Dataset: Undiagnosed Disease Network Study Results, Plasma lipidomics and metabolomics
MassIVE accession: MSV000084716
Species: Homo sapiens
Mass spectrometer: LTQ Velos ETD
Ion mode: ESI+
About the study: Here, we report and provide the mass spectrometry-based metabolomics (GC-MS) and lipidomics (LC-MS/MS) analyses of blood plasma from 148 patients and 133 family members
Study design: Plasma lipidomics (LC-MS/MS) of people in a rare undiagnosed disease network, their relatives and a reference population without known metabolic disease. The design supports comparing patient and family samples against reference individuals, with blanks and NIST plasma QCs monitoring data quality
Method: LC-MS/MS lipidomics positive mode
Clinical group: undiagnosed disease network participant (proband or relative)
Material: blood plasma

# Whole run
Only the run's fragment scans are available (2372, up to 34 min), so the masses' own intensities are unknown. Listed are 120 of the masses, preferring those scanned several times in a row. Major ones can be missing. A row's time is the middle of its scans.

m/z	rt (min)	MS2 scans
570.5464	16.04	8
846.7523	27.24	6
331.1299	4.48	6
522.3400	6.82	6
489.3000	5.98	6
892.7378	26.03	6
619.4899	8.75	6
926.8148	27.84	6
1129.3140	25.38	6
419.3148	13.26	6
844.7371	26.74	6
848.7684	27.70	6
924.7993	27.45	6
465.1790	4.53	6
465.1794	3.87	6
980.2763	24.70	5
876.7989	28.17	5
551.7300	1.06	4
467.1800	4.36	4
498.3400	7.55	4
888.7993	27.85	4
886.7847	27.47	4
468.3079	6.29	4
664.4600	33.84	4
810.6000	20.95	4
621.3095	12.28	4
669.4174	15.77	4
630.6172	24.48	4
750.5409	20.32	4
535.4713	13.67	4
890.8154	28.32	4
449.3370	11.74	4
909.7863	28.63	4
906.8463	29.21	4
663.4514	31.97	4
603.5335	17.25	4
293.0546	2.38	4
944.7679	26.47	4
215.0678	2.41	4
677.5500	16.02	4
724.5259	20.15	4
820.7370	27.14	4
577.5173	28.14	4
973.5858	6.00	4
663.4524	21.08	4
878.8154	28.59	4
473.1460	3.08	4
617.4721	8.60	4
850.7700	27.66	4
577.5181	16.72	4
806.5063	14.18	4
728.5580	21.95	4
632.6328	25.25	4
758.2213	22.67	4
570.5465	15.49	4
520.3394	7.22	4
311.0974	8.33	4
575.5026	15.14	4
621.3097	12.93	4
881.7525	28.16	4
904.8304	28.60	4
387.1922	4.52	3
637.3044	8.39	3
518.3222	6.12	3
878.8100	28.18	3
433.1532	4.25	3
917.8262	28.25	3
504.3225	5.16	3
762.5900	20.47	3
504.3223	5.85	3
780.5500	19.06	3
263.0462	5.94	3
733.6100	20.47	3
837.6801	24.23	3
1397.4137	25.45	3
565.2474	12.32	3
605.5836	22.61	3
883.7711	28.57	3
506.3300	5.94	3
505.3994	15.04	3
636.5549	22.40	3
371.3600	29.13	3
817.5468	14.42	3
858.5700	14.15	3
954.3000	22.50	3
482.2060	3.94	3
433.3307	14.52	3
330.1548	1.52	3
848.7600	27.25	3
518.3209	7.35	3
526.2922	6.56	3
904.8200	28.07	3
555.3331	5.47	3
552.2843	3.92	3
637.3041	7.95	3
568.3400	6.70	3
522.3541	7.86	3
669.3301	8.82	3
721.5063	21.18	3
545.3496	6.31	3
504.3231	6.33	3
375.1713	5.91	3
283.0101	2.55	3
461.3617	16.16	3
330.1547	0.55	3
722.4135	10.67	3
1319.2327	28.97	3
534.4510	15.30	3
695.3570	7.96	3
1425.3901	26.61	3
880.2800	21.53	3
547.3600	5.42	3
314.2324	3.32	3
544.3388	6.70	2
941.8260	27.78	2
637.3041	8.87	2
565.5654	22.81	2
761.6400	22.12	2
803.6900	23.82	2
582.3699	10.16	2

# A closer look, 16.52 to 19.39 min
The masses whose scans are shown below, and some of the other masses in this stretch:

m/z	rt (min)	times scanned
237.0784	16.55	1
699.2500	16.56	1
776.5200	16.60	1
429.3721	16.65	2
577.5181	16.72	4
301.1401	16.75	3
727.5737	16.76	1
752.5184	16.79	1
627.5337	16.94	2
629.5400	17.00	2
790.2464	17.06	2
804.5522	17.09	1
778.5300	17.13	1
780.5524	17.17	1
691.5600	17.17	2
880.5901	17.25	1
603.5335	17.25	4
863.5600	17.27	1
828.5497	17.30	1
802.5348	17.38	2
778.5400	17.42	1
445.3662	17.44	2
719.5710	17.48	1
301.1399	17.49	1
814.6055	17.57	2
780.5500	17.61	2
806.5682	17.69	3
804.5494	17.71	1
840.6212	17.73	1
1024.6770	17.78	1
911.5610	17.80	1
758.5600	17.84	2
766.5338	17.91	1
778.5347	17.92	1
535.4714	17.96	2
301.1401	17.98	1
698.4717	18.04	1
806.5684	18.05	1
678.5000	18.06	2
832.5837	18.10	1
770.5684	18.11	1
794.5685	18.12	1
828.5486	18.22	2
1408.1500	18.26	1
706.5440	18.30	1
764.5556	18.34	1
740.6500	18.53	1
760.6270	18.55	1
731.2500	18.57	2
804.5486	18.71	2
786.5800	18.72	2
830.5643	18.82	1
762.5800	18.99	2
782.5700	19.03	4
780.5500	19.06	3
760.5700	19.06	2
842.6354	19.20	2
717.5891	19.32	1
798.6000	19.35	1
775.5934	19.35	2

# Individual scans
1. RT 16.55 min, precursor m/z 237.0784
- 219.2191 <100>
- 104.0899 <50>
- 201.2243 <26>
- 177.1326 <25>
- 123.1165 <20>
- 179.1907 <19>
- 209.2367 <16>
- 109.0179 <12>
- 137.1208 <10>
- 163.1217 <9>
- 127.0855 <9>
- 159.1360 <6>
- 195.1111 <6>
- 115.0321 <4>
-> Tentative composition C12H14ClN2O+. This scan alone may not settle the call. Much of the strong signal is not assigned to this ion.

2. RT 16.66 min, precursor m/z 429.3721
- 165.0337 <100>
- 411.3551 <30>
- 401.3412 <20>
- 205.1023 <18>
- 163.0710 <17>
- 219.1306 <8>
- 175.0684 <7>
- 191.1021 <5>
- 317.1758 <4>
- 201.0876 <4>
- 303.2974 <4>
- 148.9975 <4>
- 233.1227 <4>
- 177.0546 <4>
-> Tentative composition C29H49O2+.

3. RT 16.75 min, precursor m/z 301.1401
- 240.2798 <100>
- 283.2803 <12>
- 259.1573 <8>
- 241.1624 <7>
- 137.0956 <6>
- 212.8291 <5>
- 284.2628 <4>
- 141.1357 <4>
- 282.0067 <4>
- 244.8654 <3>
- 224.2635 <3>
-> Ion formula C16H22NaO4+; adduct and structure open. This ion alone may not settle the call.

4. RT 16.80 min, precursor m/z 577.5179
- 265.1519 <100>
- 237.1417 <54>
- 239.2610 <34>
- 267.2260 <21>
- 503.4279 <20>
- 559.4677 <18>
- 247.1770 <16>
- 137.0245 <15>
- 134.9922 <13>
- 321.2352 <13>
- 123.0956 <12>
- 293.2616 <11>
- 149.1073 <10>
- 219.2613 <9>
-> Ion formula C37H69O4+; adduct and structure open. This scan alone may not settle the call. Much of the strong signal is not assigned to this ion.

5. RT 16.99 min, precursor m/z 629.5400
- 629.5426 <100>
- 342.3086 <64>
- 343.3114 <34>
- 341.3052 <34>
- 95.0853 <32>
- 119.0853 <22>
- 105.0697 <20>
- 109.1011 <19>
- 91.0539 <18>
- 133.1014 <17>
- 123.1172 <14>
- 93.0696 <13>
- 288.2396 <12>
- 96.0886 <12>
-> Tentative composition C41H71O4+. The selected precursor is its M+2 isotope peak.

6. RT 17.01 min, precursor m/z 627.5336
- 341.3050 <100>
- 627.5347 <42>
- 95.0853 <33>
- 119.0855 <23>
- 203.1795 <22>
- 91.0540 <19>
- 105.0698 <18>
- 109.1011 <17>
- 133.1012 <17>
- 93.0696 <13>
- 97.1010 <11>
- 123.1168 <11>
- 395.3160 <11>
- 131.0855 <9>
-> Tentative composition C41H71O4+.
Peak assignments: 91.0540 = C7H7+ | 93.0696 = C7H9+ | 95.0853 = C7H11+ | 97.1010 = C7H13+ | 105.0698 = C8H9+ | 109.1011 = C8H13+ | 119.0855 = C9H11+ | 123.1168 = C9H15+ | 131.0855 = C10H11+ | 133.1012 = C10H13+ | 203.1795 = C15H23+ | 341.3050 = C21H41O3+ | 395.3160 = C24H43O4+ | 627.5347 = precursor

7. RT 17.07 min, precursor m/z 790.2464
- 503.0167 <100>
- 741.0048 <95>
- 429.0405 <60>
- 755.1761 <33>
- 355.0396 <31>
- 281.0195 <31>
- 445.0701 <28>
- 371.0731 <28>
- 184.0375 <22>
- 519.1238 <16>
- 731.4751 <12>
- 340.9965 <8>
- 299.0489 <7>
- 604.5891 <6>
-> Likely siloxane background ion. This scan alone may not settle the call.

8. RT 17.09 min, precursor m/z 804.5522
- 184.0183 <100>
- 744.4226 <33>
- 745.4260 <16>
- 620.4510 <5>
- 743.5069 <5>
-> Tentative composition C46H79NO8P+. This scan alone may not settle the call. Much of the strong signal is not assigned to this ion.

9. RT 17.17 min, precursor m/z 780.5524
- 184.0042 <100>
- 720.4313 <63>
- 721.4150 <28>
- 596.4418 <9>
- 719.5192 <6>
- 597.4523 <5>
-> Tentative composition C44H79NO8P+.

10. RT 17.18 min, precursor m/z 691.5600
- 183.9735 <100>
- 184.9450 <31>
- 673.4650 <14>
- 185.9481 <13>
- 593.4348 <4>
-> Likely inorganic or metal-containing ion.

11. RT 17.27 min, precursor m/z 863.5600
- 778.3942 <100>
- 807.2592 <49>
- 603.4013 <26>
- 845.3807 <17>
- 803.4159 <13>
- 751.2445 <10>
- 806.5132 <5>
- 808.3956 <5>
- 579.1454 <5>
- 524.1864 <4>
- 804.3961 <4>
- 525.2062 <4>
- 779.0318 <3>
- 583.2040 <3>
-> Tentative composition C45H84O13P+. This scan alone may not settle the call. Much of the strong signal is not assigned to this ion.

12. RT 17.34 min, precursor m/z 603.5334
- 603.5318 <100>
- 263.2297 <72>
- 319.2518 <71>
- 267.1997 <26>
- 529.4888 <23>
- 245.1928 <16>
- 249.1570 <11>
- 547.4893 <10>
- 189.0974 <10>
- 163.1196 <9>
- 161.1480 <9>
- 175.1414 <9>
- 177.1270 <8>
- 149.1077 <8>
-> Tentative composition C39H71O4+. This scan alone may not settle the call. Much of the strong signal is not assigned to this ion.

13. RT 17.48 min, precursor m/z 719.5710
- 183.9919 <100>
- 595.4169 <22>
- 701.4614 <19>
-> Tentatively the lipid SM 34:1;O3 (C39H79N2O7P, [M+H]+). This scan alone may not settle the call.
Peak assignments: 183.9919 = C7H5O4P+•

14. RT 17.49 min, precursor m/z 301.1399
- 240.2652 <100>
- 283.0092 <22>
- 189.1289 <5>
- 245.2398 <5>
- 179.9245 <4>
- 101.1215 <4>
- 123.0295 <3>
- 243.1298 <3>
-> Ion formula C16H22NaO4+; adduct and structure open. This ion alone may not settle the call.

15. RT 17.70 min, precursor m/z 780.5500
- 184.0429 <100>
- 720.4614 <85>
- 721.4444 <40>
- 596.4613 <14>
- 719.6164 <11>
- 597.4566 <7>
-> Tentative composition C44H79NO8P+. Much of the strong signal is not assigned to this ion.

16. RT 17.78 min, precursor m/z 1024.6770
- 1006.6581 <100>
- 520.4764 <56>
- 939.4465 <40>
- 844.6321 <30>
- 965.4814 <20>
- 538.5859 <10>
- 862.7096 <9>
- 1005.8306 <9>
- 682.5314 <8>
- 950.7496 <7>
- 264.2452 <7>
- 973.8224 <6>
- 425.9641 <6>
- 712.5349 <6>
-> Tentative composition C52H98NO18+. This scan alone may not settle the call.

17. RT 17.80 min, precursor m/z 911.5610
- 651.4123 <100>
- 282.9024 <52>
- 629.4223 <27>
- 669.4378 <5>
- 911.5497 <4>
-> Ion C47H85NaO13P+, likely [M+Na]+ of C47H85O13P; structure open. This scan alone may not settle the call.
Peak assignments: 629.4223 = C32H62NaO10+ | 651.4123 = C36H59O10+

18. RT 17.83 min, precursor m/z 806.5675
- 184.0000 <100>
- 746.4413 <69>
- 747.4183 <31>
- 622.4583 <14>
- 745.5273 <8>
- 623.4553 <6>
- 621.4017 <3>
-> Tentatively the lipid PC 38:6 (C46H80NO8P, [M+H]+). This scan alone may not settle the call.
Peak assignments: 184.0000 = C3H7NO6P+ | 622.4583 = C36H65NO5P+

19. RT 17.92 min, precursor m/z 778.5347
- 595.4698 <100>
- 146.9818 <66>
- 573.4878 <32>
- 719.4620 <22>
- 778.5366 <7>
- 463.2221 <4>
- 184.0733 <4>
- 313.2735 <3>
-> Tentative composition C42H78NNaO8P+. Likely class: Glycerophospholipids.
Peak assignments: 146.9818 = C2H5NaO4P+ | 463.2221 = C23H37NaO6P+ | 573.4878 = C37H65O4+ | 719.4620 = C39H69NaO8P+ (loss of C3H9N) | 778.5366 = precursor

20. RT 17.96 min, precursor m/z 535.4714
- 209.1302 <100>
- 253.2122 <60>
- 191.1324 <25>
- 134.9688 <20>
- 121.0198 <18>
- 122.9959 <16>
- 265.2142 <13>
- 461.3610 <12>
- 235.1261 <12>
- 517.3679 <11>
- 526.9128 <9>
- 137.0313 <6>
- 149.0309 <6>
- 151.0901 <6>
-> Ion formula C34H63O4+; adduct and structure open. This scan alone may not settle the call. Much of the strong signal is not assigned to this ion.

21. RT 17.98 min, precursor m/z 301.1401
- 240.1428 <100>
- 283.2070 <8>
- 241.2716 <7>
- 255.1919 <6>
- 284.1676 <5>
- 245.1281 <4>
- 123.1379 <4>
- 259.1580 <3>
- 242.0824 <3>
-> Ion formula C16H22NaO4+; adduct and structure open. This ion alone may not settle the call.

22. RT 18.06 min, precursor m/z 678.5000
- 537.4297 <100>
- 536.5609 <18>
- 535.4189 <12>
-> Likely inorganic or metal-containing ion. This scan alone may not settle the call.

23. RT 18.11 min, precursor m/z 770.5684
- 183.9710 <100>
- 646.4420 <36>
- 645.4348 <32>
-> Tentative composition C43H81NO8P+. Much of the strong signal is not assigned to this ion.

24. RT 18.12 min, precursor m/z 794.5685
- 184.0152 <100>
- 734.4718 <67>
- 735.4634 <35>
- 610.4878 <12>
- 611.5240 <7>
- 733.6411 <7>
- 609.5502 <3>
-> Tentative composition C45H81NO8P+.
Peak assignments: 184.0152 = C7H7NO3P+

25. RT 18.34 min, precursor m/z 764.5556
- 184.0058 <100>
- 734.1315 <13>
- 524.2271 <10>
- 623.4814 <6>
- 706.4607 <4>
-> Tentative composition C44H79NO7P+. This scan alone may not settle the call.

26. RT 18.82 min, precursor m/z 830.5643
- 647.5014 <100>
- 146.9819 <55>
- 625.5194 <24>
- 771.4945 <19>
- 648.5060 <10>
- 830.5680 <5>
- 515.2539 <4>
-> Ion C46H82NNaO8P+, likely [M+Na]+ of C46H82NO8P; structure open. Likely class: Glycerophospholipids.
Peak assignments: 146.9819 = C2H5NaO4P+ | 625.5194 = C41H69O4+ | 771.4945 = C43H73NaO8P+ (loss of C3H9N) | 830.5680 = precursor

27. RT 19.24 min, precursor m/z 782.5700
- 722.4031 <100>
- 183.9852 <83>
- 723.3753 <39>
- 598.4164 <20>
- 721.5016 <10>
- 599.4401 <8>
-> Tentative composition C44H81NO8P+. This scan alone may not settle the call. Much of the strong signal is not assigned to this ion.

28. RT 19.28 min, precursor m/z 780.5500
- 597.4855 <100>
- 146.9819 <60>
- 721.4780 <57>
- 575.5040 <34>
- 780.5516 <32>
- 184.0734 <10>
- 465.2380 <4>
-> Ion C42H80NNaO8P+, likely [M+Na]+ of C42H80NO8P; structure open.
Peak assignments: 146.9819 = C2H5NaO4P+ | 575.5040 = C37H67O4+ | 721.4780 = C39H71NaO8P+ (loss of C3H9N) | 780.5516 = precursor

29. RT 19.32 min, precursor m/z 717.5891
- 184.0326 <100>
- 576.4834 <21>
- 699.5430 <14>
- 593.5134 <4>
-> Ion formula C40H82N2O6P+; adduct and structure open. This scan alone may not settle the call.

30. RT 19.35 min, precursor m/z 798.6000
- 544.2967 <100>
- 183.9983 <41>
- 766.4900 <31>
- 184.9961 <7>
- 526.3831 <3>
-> Tentative composition C45H85NO8P+. This scan alone may not settle the call. Much of the strong signal is not assigned to this ion.

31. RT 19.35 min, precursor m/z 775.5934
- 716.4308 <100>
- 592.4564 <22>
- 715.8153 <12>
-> Ion formula C42H84N2O8P+; adduct and structure open. This scan alone may not settle the call. Much of the strong signal is not assigned to this ion.

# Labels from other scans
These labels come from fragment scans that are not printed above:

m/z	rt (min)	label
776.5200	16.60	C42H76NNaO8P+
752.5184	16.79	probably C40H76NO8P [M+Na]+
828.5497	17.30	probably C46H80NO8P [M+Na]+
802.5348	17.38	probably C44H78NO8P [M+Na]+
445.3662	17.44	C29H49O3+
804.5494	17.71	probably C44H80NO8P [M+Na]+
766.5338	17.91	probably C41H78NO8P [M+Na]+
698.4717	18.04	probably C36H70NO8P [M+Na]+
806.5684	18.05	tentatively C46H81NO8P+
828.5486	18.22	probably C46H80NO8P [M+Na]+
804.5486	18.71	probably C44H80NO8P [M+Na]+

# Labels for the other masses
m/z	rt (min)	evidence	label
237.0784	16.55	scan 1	tentatively C12H14ClN2O+ (the spectrum may be mixed)
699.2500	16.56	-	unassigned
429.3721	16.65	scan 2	tentatively C29H49O2+
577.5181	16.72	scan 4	probably C37H69O4+ (the spectrum may be mixed)
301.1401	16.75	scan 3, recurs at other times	probably C16H22NaO4+ (perhaps background, or a peak's tail)
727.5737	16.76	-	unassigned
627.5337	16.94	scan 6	tentatively C41H71O4+
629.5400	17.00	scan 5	perhaps an isotope peak of C41H71O4+
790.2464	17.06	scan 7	probably a siloxane background ion
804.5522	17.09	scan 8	tentatively C46H79NO8P+ (the spectrum may be mixed)
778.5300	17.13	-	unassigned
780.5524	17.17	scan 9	tentatively C44H79NO8P+
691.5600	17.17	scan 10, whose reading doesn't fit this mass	unassigned
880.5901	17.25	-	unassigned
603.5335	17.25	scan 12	tentatively C39H71O4+ (the spectrum may be mixed)
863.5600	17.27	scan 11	tentatively C45H84O13P+ (the spectrum may be mixed)
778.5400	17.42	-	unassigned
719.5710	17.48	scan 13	tentatively SM 34:1;O3, C39H79N2O7P [M+H]+
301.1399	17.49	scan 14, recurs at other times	probably C16H22NaO4+ (perhaps background, or a peak's tail)
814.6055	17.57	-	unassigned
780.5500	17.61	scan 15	tentatively C44H79NO8P+ (the spectrum may be mixed)
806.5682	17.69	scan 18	tentatively PC 38:6, C46H80NO8P [M+H]+
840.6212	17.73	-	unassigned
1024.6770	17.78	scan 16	tentatively C52H98NO18+
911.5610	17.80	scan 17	probably C47H85O13P [M+Na]+
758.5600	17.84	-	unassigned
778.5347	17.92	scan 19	tentatively C42H78NNaO8P+
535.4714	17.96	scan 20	probably C34H63O4+ (the spectrum may be mixed)
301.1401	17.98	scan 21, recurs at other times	probably C16H22NaO4+ (perhaps background, or a peak's tail)
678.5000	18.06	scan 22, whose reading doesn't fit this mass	unassigned
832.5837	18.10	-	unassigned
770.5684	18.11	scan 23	tentatively C43H81NO8P+ (the spectrum may be mixed)
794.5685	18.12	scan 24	tentatively C45H81NO8P+
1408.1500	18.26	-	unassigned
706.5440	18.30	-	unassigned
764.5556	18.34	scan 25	tentatively C44H79NO7P+
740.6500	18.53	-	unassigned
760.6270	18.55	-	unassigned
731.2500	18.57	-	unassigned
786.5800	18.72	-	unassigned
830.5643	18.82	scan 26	probably C46H82NO8P [M+Na]+
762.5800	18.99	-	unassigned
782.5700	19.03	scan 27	tentatively C44H81NO8P+ (the spectrum may be mixed)
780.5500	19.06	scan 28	probably C42H80NO8P [M+Na]+
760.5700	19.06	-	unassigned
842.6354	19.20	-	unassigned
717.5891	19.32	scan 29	probably C40H82N2O6P+
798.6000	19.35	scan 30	tentatively C45H85NO8P+ (the spectrum may be mixed)
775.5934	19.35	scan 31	probably C42H84N2O8P+ (the spectrum may be mixed)